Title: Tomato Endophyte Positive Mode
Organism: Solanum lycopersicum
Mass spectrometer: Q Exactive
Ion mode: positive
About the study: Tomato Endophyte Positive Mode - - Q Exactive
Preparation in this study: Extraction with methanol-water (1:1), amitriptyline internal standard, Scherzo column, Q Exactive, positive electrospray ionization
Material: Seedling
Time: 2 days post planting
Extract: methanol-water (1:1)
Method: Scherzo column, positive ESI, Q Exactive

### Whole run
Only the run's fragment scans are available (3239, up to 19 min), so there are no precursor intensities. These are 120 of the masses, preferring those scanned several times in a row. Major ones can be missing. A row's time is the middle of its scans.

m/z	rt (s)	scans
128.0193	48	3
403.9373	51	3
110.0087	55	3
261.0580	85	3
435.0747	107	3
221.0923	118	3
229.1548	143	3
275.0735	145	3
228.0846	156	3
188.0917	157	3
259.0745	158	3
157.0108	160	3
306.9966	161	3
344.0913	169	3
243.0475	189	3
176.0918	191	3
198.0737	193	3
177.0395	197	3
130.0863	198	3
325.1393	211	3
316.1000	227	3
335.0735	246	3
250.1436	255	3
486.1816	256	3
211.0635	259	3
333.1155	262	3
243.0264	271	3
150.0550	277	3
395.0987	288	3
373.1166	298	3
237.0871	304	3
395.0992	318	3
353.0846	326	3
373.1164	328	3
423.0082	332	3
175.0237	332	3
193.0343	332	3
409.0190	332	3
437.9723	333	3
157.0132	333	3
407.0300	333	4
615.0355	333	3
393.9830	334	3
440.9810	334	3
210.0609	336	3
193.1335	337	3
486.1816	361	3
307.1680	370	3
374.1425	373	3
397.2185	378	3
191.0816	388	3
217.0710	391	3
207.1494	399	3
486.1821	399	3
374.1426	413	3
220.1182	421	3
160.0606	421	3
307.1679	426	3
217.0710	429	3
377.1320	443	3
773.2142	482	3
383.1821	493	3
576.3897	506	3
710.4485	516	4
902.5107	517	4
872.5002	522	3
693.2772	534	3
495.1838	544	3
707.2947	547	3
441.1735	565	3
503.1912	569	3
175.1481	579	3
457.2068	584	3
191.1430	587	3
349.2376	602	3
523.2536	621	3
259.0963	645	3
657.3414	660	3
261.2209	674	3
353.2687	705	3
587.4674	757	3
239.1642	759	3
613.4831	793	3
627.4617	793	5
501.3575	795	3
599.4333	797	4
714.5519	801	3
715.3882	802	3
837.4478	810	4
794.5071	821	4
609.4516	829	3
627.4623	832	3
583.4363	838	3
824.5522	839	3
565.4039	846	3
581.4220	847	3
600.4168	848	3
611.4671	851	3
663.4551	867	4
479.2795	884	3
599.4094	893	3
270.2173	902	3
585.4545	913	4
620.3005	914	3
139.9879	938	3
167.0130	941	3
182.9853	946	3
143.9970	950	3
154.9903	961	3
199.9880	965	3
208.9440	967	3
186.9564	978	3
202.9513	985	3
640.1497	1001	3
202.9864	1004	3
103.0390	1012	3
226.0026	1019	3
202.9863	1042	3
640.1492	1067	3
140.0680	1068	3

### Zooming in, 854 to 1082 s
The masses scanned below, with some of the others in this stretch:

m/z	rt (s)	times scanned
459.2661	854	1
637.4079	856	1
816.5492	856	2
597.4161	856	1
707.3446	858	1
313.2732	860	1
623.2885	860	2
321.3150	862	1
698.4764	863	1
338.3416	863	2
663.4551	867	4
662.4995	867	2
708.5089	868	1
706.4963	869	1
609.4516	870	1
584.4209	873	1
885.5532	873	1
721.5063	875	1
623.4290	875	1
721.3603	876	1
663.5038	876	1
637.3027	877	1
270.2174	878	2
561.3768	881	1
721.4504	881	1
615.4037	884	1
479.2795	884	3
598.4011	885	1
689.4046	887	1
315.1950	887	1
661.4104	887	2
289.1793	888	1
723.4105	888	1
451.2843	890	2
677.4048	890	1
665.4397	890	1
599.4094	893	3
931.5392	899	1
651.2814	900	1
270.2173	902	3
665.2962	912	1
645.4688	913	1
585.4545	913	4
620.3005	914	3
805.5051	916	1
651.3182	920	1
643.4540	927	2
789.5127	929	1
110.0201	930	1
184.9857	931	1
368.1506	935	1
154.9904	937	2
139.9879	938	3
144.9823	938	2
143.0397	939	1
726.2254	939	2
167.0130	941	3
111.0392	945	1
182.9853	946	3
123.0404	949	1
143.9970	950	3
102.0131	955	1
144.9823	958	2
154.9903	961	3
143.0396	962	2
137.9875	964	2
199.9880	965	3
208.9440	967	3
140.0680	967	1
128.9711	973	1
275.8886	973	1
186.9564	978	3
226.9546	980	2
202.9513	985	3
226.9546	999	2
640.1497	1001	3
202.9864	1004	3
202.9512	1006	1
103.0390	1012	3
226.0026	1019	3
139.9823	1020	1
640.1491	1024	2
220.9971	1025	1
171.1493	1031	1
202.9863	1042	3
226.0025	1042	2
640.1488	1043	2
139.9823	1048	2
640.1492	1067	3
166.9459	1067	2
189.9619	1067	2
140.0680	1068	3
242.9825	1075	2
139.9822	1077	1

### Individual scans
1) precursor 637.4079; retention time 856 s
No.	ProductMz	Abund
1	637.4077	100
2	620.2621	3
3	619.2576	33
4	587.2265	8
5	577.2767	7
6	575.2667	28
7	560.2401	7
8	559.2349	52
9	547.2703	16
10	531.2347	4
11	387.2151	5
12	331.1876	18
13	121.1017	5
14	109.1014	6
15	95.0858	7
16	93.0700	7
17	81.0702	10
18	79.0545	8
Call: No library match. No formula scored well. By mass alone: 121.1017 C9H13+, 109.1014 C8H13+, 95.0858 C7H11+, 93.0700 C7H9+, 81.0702 C6H9+, 79.0545 C6H7+.

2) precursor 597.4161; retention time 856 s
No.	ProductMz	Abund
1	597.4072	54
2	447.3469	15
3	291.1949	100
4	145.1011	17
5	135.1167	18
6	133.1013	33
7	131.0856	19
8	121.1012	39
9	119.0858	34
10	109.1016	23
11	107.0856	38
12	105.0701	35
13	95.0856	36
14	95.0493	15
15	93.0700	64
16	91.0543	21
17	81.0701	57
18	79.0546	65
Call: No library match. Tentative formulas, best first: C37H57O6+, score 0.57. Top candidate: [M+H]+ of C37H56O6. If C37H57O6+: fragments: 447.3469 C28H47O4+, 291.1949 C18H27O3+, 145.1011 C11H13+, 135.1167 C10H15+, 133.1013 C10H13+, 131.0856 C10H11+, 121.1012 C9H13+, 119.0858 C9H11+, 109.1016 C8H13+, 107.0856 C8H11+, 105.0701 C8H9+, 95.0856 C7H11+, 95.0493 C6H7O+, 93.0700 C7H9+, 91.0543 C7H7+, 81.0701 C6H9+, 79.0546 C6H7+.

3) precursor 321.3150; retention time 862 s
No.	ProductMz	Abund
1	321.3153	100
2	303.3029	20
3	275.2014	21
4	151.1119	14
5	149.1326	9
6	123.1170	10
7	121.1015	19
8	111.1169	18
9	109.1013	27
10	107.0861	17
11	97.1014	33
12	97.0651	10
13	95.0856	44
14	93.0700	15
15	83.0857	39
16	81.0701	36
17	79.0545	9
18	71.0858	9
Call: Ion C22H41O+, likely [M+H-H2O]+ of C22H42O2; structure open. Confidence 0.85.
Assigned peaks:
- m/z 71.0858 C5H11+
- m/z 79.0545 C6H7+
- m/z 81.0701 C6H9+
- m/z 83.0857 C6H11+
- m/z 93.0700 C7H9+
- m/z 95.0856 C7H11+
- m/z 97.0651 C6H9O+
- m/z 97.1014 C7H13+
- m/z 107.0861 C8H11+
- m/z 109.1013 C8H13+
- m/z 111.1169 C8H15+
- m/z 121.1015 C9H13+
- m/z 123.1170 C9H15+ (C13H26O lost)
- m/z 149.1326 C11H17+ (C11H24O lost)
- m/z 151.1119 C10H15O+ (C12H26 lost)
- m/z 321.3153 C22H41O+ precursor

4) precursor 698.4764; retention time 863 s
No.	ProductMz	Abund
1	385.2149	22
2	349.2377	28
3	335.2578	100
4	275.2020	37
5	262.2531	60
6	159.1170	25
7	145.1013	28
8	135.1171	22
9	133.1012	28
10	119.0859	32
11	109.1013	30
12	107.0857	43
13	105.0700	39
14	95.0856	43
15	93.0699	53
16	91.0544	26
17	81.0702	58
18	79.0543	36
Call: Tentative composition C38H69NO8P+. Confidence 0.61.
Assigned peaks:
- m/z 79.0543 C6H7+
- m/z 81.0702 C6H9+
- m/z 91.0544 C7H7+
- m/z 93.0699 C7H9+
- m/z 95.0856 C7H11+
- m/z 105.0700 C8H9+
- m/z 107.0857 C8H11+
- m/z 109.1013 C8H13+
- m/z 119.0859 C9H11+
- m/z 133.1012 C10H13+
- m/z 135.1171 C10H15+
- m/z 145.1013 C11H13+
- m/z 159.1170 C12H15+
- m/z 262.2531 C18H32N+
- m/z 335.2578 C21H35O3+
- m/z 349.2377 C21H33O4+
- m/z 385.2149 C20H34O5P+

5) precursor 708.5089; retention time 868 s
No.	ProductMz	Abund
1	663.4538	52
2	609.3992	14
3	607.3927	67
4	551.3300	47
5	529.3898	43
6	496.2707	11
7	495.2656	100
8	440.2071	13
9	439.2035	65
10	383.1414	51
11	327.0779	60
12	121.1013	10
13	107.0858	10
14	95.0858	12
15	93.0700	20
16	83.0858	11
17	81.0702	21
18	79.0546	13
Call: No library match. No formula scored well. By mass alone: 121.1013 C9H13+, 107.0858 C8H11+, 95.0858 C7H11+, 93.0700 C7H9+, 83.0858 C6H11+, 81.0702 C6H9+, 79.0546 C6H7+.

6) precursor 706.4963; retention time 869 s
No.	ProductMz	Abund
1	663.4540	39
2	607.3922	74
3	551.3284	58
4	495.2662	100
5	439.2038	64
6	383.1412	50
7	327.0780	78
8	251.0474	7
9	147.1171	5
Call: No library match. Tentative formulas, best first: C44H69NO4P+, score 0.19. By mass alone: 147.1171 C11H15+.

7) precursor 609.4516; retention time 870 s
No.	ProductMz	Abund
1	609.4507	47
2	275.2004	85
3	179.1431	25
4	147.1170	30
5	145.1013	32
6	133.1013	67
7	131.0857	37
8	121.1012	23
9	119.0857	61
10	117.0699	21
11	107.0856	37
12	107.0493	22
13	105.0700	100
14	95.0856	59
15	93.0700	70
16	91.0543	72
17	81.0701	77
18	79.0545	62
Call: Tentative composition C39H61O5+. Confidence 0.81.
Assigned peaks:
- m/z 79.0545 C6H7+
- m/z 81.0701 C6H9+
- m/z 91.0543 C7H7+
- m/z 93.0700 C7H9+
- m/z 95.0856 C7H11+
- m/z 105.0700 C8H9+
- m/z 107.0493 C7H7O+
- m/z 107.0856 C8H11+
- m/z 117.0699 C9H9+
- m/z 119.0857 C9H11+
- m/z 121.1012 C9H13+
- m/z 131.0857 C10H11+
- m/z 133.1013 C10H13+
- m/z 145.1013 C11H13+
- m/z 147.1170 C11H15+
- m/z 179.1431 C12H19O+
- m/z 275.2004 C18H27O2+
- m/z 609.4507 C39H61O5+ precursor

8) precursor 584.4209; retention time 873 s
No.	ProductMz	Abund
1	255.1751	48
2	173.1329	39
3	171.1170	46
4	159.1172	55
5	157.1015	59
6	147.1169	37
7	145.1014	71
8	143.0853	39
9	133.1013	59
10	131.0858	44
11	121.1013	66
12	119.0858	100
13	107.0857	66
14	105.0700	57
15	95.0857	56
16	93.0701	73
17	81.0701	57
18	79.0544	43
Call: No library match. Tentative formulas, best first: C38H54N3O2+, score 0.29. By mass alone: 173.1329 C13H17+, 171.1170 C13H15+, 159.1172 C12H15+, 157.1015 C12H13+, 147.1169 C11H15+, 145.1014 C11H13+, 143.0853 C11H11+, 133.1013 C10H13+, 131.0858 C10H11+, 121.1013 C9H13+, 119.0858 C9H11+, 107.0857 C8H11+, 105.0700 C8H9+, 95.0857 C7H11+, 93.0701 C7H9+, 81.0701 C6H9+, 79.0544 C6H7+.

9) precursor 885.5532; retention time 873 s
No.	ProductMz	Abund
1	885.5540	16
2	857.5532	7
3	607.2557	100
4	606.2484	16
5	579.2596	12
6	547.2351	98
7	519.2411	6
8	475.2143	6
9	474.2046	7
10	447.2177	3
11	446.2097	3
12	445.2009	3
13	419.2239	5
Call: Tentatively Pheophytin-b, C=Cc1c(C)c2cc3nc(c4c5[nH]c(cc6nc(cc1[nH]2)C(C=O)=C6CC)c(C)c5C(=O)C4C(=O)OC)C(CCC(=O)OCC=C(C)CCCC(C)CCCC(C)CCCC(C)C)C3C or a related isomer (C55H72N4O6, [M+H]+). Confidence 0.65. Likely class: Tetrapyrroles and derivatives.
Assigned peaks:
- m/z 419.2239 C28H27N4+
- m/z 475.2143 C30H27N4O2+
- m/z 547.2351 C33H31N4O4+
- m/z 579.2596 C34H35N4O5+
- m/z 606.2484 C35H34N4O6+•
- m/z 607.2557 C35H35N4O6+
- m/z 885.5540 C55H73N4O6+ precursor

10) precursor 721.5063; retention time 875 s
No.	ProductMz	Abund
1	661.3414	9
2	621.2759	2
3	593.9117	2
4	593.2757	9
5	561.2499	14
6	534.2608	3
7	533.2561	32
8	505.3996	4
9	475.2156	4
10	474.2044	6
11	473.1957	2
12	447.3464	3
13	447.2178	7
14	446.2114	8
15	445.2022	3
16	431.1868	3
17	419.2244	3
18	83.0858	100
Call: Tentative composition C44H70N2O4P+. This ion alone may not settle the call. Confidence 0.57.
Assigned peaks:
- m/z 83.0858 C6H11+

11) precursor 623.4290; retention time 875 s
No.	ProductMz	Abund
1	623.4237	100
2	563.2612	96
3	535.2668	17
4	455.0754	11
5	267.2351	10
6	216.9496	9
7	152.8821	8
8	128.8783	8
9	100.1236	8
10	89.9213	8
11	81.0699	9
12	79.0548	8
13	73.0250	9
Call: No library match. No formula scored well. By mass alone: 81.0699 C6H9+, 79.0548 C6H7+.

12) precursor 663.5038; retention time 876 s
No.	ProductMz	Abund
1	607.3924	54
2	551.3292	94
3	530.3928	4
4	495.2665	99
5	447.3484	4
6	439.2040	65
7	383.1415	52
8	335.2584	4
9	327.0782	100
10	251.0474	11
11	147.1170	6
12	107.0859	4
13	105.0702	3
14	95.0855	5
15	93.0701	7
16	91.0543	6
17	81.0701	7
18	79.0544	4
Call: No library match. No formula scored well. By mass alone: 147.1170 C11H15+, 93.0701 C7H9+, 91.0543 C7H7+, 81.0701 C6H9+.

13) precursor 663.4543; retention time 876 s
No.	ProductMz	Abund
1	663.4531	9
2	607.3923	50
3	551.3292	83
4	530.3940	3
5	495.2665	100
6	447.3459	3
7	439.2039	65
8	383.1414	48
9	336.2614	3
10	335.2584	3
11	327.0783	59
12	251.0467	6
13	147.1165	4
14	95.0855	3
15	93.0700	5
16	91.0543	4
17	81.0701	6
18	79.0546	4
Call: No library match. Tentative formulas, best first: C42H64O4P+, score 0.57. Top candidate: [M+H]+ of C42H63O4P. If C42H64O4P+: fragments: 607.3923 C38H56O4P+, 551.3292 C34H48O4P+, 495.2665 C30H40O4P+, 439.2039 C26H32O4P+, 383.1414 C22H24O4P+, 327.0783 C18H16O4P+, 251.0467 C12H12O4P+, 93.0700 C7H9+, 81.0701 C6H9+. Precursor loses C4H8 to 607.3923.

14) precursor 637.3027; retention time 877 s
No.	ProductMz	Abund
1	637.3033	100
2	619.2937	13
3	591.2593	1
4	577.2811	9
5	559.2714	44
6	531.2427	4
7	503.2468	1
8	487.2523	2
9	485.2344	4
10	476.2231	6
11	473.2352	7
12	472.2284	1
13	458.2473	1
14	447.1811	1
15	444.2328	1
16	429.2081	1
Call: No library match. Tentative formulas, best first: C37H41N4O6+, score 0.17. Precursor loses H2O to 619.2937, C2H4O2 to 577.2811.

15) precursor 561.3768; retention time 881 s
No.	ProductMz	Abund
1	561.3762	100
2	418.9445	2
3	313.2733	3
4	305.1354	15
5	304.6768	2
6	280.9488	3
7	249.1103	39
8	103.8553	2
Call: Tentative composition C31H54NaO7+. Confidence 0.69.
Assigned peaks:
- m/z 249.1103 C12H18NaO4+
- m/z 305.1354 C15H22NaO5+
- m/z 313.2733 C19H37O3+
- m/z 561.3762 C31H54NaO7+ precursor

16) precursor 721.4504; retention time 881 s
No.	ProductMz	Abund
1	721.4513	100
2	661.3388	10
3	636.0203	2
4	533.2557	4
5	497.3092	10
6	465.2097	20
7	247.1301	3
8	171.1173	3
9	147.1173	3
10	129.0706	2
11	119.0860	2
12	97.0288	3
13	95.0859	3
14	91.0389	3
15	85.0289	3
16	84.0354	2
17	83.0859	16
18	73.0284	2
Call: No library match. No formula scored well. By mass alone: 171.1173 C13H15+, 147.1173 C11H15+, 129.0706 C10H9+, 119.0860 C9H11+, 97.0288 C5H5O2+, 95.0859 C7H11+, 91.0389 C3H7O3+, 85.0289 C4H5O2+, 83.0859 C6H11+, 73.0284 C3H5O2+.

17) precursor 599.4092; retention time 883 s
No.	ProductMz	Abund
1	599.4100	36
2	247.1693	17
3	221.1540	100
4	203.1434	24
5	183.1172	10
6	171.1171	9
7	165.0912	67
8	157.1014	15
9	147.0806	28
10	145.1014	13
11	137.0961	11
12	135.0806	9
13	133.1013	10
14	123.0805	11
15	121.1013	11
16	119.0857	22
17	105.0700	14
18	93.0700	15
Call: Tentative composition C40H55O4+. Confidence 0.81.
Assigned peaks:
- m/z 93.0700 C7H9+
- m/z 105.0700 C8H9+
- m/z 119.0857 C9H11+
- m/z 121.1013 C9H13+
- m/z 123.0805 C8H11O+
- m/z 133.1013 C10H13+
- m/z 135.0806 C9H11O+
- m/z 137.0961 C9H13O+
- m/z 145.1014 C11H13+
- m/z 147.0806 C10H11O+
- m/z 157.1014 C12H13+
- m/z 165.0912 C10H13O2+
- m/z 171.1171 C13H15+
- m/z 183.1172 C14H15+
- m/z 203.1434 C14H19O+
- m/z 221.1540 C14H21O2+
- m/z 247.1693 C16H23O2+
- m/z 599.4100 C40H55O4+ precursor

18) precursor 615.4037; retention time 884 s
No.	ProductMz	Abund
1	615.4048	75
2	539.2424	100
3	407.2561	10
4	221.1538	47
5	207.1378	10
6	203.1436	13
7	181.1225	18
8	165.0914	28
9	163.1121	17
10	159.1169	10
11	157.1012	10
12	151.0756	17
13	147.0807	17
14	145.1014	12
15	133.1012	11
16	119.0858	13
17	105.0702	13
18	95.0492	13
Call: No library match. No formula scored well. By mass alone: 165.0914 C10H13O2+, 163.1121 C11H15O+, 159.1169 C12H15+, 157.1012 C12H13+, 151.0756 C9H11O2+, 145.1014 C11H13+, 133.1012 C10H13+, 119.0858 C9H11+, 105.0702 C8H9+, 95.0492 C6H7O+.

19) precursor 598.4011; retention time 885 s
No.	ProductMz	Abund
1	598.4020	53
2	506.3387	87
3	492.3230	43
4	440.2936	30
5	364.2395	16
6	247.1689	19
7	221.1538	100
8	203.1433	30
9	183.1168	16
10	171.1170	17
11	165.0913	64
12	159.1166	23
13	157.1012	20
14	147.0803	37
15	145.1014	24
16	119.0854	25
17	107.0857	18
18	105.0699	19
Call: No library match. Tentative formulas, best first: C36H57NO4P+, score 0.11. By mass alone: 171.1170 C13H15+, 165.0913 C10H13O2+, 159.1166 C12H15+, 157.1012 C12H13+, 145.1014 C11H13+, 119.0854 C9H11+, 107.0857 C8H11+, 105.0699 C8H9+.

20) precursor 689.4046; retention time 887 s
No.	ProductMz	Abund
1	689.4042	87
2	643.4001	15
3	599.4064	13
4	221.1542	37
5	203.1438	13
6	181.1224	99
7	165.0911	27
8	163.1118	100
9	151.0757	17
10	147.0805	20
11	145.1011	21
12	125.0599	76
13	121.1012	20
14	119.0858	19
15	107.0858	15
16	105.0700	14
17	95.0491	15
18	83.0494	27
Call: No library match. Tentative formulas, best first: C42H57O8+, score 0.79; C34H61N2O10S+, score 0.18. Top candidate: [M+H]+ of C42H56O8. If C42H57O8+: assigned ions: 643.4001 C41H55O6+, 221.1542 C14H21O2+, 203.1438 C14H19O+, 181.1224 C11H17O2+, 165.0911 C10H13O2+, 163.1118 C11H15O+, 151.0757 C9H11O2+, 147.0805 C10H11O+, 145.1011 C11H13+, 125.0599 C7H9O2+, 121.1012 C9H13+, 119.0858 C9H11+, 107.0858 C8H11+, 105.0700 C8H9+, 95.0491 C6H7O+, 83.0494 C5H7O+. Precursor loses CH2O2 to 643.4001.

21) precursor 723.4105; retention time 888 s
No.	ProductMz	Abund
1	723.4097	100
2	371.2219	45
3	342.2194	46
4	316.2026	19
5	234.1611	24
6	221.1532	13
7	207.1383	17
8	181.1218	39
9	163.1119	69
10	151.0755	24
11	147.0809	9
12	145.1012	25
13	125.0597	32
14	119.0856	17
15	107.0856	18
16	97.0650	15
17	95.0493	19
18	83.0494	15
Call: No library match. Tentative formulas, best first: C42H59O10+, score 0.87. Top candidate: [M+H]+ of C42H58O10. If C42H59O10+: assigned product ions: 371.2219 C23H31O4+, 221.1532 C14H21O2+, 207.1383 C13H19O2+, 181.1218 C11H17O2+, 163.1119 C11H15O+, 151.0755 C9H11O2+, 147.0809 C10H11O+, 145.1012 C11H13+, 125.0597 C7H9O2+, 119.0856 C9H11+, 107.0856 C8H11+, 97.0650 C6H9O+, 95.0493 C6H7O+, 83.0494 C5H7O+.

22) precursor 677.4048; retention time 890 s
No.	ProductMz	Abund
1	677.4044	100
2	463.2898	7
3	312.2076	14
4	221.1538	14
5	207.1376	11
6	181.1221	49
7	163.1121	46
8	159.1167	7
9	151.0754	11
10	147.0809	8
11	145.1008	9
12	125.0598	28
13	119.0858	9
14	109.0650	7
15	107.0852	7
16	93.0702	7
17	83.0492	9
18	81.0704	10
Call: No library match. Tentative formulas, best first: C41H57O8+, score 0.70. Top candidate: [M+H]+ of C41H56O8. If C41H57O8+: fragment formulas: 221.1538 C14H21O2+, 207.1376 C13H19O2+, 181.1221 C11H17O2+, 163.1121 C11H15O+, 159.1167 C12H15+, 151.0754 C9H11O2+, 147.0809 C10H11O+, 145.1008 C11H13+, 125.0598 C7H9O2+, 119.0858 C9H11+, 109.0650 C7H9O+, 107.0852 C8H11+, 93.0702 C7H9+, 83.0492 C5H7O+, 81.0704 C6H9+.

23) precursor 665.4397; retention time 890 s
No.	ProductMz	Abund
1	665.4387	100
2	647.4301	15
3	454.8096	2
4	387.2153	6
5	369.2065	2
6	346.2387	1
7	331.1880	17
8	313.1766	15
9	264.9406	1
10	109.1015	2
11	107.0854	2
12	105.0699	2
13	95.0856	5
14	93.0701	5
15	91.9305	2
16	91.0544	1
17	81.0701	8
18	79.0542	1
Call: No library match. No formula scored well. Precursor loses H2O to 647.4301. By mass alone: 109.1015 C8H13+, 107.0854 C8H11+, 105.0699 C8H9+, 95.0856 C7H11+, 93.0701 C7H9+, 91.0544 C7H7+, 81.0701 C6H9+, 79.0542 C6H7+.

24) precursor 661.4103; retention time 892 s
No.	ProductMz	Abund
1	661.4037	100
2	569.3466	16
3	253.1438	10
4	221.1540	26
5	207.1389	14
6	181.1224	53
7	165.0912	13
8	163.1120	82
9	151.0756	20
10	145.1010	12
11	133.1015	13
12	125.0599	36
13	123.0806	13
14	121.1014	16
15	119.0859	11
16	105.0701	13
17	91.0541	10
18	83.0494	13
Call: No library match. Tentative formulas, best first: C41H57O7+, score 0.74. Top candidate: [M+H]+ of C41H56O7. If C41H57O7+: fragment formulas: 569.3466 C34H49O7+, 253.1438 C14H21O4+, 221.1540 C14H21O2+, 207.1389 C13H19O2+, 181.1224 C11H17O2+, 165.0912 C10H13O2+, 163.1120 C11H15O+, 151.0756 C9H11O2+, 145.1010 C11H13+, 133.1015 C10H13+, 125.0599 C7H9O2+, 123.0806 C8H11O+, 121.1014 C9H13+, 119.0859 C9H11+, 105.0701 C8H9+, 91.0541 C7H7+, 83.0494 C5H7O+.

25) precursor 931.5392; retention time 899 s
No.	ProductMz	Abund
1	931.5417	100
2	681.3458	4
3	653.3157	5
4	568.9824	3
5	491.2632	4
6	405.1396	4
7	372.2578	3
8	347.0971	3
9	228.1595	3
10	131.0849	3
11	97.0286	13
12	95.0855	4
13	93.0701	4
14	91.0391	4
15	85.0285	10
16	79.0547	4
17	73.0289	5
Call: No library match. No formula scored well. By mass alone: 97.0286 C5H5O2+, 95.0855 C7H11+, 93.0701 C7H9+, 91.0391 C3H7O3+, 85.0285 C4H5O2+, 79.0547 C6H7+, 73.0289 C3H5O2+.

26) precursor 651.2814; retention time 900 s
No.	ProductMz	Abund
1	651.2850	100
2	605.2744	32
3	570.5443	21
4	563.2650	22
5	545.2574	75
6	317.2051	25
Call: Tentative composition C37H39N4O7+. Confidence 0.59.
Chance of each structure for C37H38N4O7 [M+H]+:
- C=CC1=C(C)C2=NC1=CC1=NC(=C(CC)C1=CO)C=C1N=C3C(=C1C)C(=O)C(OC)(C(=O)OC)C3=C1NC(=C2)C(C)C1CCC(=O)OC (0.12)
- none of these (0.88)
Assigned peaks:
- m/z 545.2574 C36H35NO4+•
- m/z 563.2650 C34H35N4O4+ (C3H4O3 lost)
- m/z 605.2744 C36H37N4O5+ (CH2O2 lost)
- m/z 651.2850 C37H39N4O7+ precursor

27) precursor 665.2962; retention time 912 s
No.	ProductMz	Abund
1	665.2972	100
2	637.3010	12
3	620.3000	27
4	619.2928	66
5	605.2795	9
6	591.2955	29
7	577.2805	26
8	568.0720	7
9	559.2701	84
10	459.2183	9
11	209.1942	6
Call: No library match. Tentative formulas, best first: C37H45O11+, score 0.71; C25H49N2O18+, score 0.15; C32H50NaO11S+, score 0.10. Top candidate: [M+H]+ of C37H44O11. If C37H45O11+: peaks explained: 637.3010 C36H45O10+, 619.2928 C36H43O9+, 591.2955 C35H43O8+, 577.2805 C34H41O8+, 559.2701 C34H39O7+, 459.2183 C29H31O5+. Precursor loses CO to 637.3010, CH2O2 to 619.2928, C2H2O3 to 591.2955.

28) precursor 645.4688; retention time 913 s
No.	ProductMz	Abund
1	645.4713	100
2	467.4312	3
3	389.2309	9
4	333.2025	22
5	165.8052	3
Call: Tentative composition C37H66NaO7+. Confidence 0.52.
Chance of each structure for C37H66O7 [M+Na]+:
- Bullatacin, CCCCCCCCCCC(O)C1CCC(C2CCC(C(O)CCCCCCCCCCC(O)CC3=CC(C)OC3=O)O2)O1 (0.26)
- none of these (0.74)
Assigned peaks:
- m/z 333.2025 C18H30NaO4+
- m/z 389.2309 C21H34NaO5+
- m/z 645.4713 C37H66NaO7+ precursor

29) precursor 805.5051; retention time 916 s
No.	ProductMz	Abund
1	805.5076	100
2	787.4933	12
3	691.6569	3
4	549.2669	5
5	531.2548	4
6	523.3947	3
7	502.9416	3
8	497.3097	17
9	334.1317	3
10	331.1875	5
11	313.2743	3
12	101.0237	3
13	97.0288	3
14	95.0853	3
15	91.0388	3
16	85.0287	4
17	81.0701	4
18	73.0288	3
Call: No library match. No formula scored well. Precursor loses H2O to 787.4933. By mass alone: 101.0237 C4H5O3+, 97.0288 C5H5O2+, 95.0853 C7H11+, 91.0388 C3H7O3+, 85.0287 C4H5O2+, 81.0701 C6H9+, 73.0288 C3H5O2+.

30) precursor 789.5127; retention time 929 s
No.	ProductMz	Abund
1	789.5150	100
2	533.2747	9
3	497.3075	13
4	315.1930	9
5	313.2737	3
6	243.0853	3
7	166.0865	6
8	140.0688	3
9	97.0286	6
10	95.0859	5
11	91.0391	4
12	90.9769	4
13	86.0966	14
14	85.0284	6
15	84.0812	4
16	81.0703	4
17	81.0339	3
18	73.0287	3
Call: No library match. No formula scored well. By mass alone: 97.0286 C5H5O2+, 95.0859 C7H11+, 91.0391 C3H7O3+, 86.0966 C5H12N+, 85.0284 C4H5O2+, 84.0812 C5H10N+, 81.0703 C6H9+, 81.0339 C5H5O+, 73.0287 C3H5O2+.

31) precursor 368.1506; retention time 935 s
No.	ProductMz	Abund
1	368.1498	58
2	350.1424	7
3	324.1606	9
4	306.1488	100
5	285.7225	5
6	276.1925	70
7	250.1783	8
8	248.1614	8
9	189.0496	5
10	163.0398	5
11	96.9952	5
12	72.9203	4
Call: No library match. Tentative formulas, best first: C16H27NNaO5S+, score 0.12.

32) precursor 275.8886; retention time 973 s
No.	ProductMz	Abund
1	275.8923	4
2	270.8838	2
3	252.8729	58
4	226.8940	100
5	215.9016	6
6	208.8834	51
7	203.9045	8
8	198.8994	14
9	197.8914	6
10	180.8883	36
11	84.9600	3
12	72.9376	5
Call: Reads as inorganic or metal-containing ion. Confidence 0.80.

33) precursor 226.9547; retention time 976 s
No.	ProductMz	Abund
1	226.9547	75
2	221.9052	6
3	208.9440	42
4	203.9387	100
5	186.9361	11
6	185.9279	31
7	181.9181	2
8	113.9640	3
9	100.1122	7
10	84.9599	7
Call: Reads as inorganic or metal-containing ion. Confidence 0.80.

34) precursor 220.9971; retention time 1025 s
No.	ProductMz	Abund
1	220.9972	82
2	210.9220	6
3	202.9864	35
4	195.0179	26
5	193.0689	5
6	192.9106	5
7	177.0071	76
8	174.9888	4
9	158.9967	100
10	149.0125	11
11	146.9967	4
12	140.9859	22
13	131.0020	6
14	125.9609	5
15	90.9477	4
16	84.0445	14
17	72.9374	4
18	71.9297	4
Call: Reads as metal adduct ion. Confidence 0.51.

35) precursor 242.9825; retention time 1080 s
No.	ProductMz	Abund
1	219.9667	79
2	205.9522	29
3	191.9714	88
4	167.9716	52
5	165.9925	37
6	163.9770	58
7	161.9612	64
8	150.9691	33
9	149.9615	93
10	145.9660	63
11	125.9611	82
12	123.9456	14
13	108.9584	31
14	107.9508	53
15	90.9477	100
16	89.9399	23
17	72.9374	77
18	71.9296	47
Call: Reads as inorganic or metal-containing ion. Confidence 0.80.

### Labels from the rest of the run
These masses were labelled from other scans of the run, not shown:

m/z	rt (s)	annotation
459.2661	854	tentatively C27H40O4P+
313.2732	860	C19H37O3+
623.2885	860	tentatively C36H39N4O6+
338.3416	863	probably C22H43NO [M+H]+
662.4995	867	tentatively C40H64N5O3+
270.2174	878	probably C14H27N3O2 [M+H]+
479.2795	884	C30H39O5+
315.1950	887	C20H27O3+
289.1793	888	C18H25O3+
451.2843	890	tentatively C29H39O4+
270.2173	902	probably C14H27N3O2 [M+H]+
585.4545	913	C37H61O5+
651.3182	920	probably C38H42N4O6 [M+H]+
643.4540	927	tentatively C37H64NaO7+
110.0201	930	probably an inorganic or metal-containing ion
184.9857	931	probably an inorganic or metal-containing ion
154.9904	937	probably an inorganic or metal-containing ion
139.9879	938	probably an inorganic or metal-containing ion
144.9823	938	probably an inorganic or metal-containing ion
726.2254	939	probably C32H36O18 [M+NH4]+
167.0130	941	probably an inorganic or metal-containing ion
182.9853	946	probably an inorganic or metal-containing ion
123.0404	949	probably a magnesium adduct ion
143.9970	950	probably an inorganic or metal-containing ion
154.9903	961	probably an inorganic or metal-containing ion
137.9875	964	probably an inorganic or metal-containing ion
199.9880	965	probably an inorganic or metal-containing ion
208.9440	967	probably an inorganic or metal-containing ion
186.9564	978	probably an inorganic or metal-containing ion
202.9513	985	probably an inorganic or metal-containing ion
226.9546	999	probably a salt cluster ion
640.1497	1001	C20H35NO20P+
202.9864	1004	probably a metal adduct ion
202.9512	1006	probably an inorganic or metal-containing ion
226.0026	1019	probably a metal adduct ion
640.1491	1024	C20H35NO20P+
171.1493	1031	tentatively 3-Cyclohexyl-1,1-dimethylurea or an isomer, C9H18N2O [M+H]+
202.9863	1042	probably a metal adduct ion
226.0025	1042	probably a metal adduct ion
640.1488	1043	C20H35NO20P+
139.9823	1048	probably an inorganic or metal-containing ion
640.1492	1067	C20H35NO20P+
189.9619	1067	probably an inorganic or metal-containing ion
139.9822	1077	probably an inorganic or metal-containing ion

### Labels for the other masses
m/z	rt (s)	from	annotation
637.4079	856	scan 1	unknown
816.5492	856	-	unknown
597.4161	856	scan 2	unknown
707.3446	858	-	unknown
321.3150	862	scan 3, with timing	probably [M+H-NH3]+ of the molecule that gives 338.3416 (C22H43NO)
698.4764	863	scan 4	tentatively C38H69NO8P+
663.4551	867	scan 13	unknown
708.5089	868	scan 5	unknown
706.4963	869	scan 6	unknown
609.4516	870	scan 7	tentatively C39H61O5+
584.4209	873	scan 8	unknown
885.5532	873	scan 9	tentatively Pheophytin-b or an isomer, C55H72N4O6 [M+H]+
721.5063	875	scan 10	tentatively C44H70N2O4P+
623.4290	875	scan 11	unknown
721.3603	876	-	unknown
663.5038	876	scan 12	unknown
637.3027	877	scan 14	unknown
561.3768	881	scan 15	tentatively C31H54NaO7+
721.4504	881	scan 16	unknown
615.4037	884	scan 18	unknown
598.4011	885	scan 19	unknown
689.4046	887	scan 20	unknown
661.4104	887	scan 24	unknown
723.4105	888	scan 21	unknown
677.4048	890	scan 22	unknown
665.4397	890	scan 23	unknown
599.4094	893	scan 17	tentatively C40H55O4+
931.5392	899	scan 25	unknown
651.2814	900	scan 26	tentatively C37H39N4O7+
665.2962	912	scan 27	unknown
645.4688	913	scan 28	tentatively C37H66NaO7+
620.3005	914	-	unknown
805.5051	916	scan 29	unknown
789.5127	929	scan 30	unknown
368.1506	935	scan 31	unknown
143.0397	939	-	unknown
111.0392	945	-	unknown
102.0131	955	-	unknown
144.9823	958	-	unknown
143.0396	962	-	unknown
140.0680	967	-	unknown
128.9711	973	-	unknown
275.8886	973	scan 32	probably an inorganic or metal-containing ion
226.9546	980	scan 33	probably an inorganic or metal-containing ion
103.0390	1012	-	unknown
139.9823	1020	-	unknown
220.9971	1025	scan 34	probably a metal adduct ion
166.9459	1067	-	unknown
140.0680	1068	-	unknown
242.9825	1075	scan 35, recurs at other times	probably an inorganic or metal-containing ion (perhaps background, or a peak's tail)

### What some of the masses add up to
- At 863 s, 2 masses probably come from one molecule, C22H43NO: 338.3416 [M+H]+ and 321.3150 [M+H-NH3]+.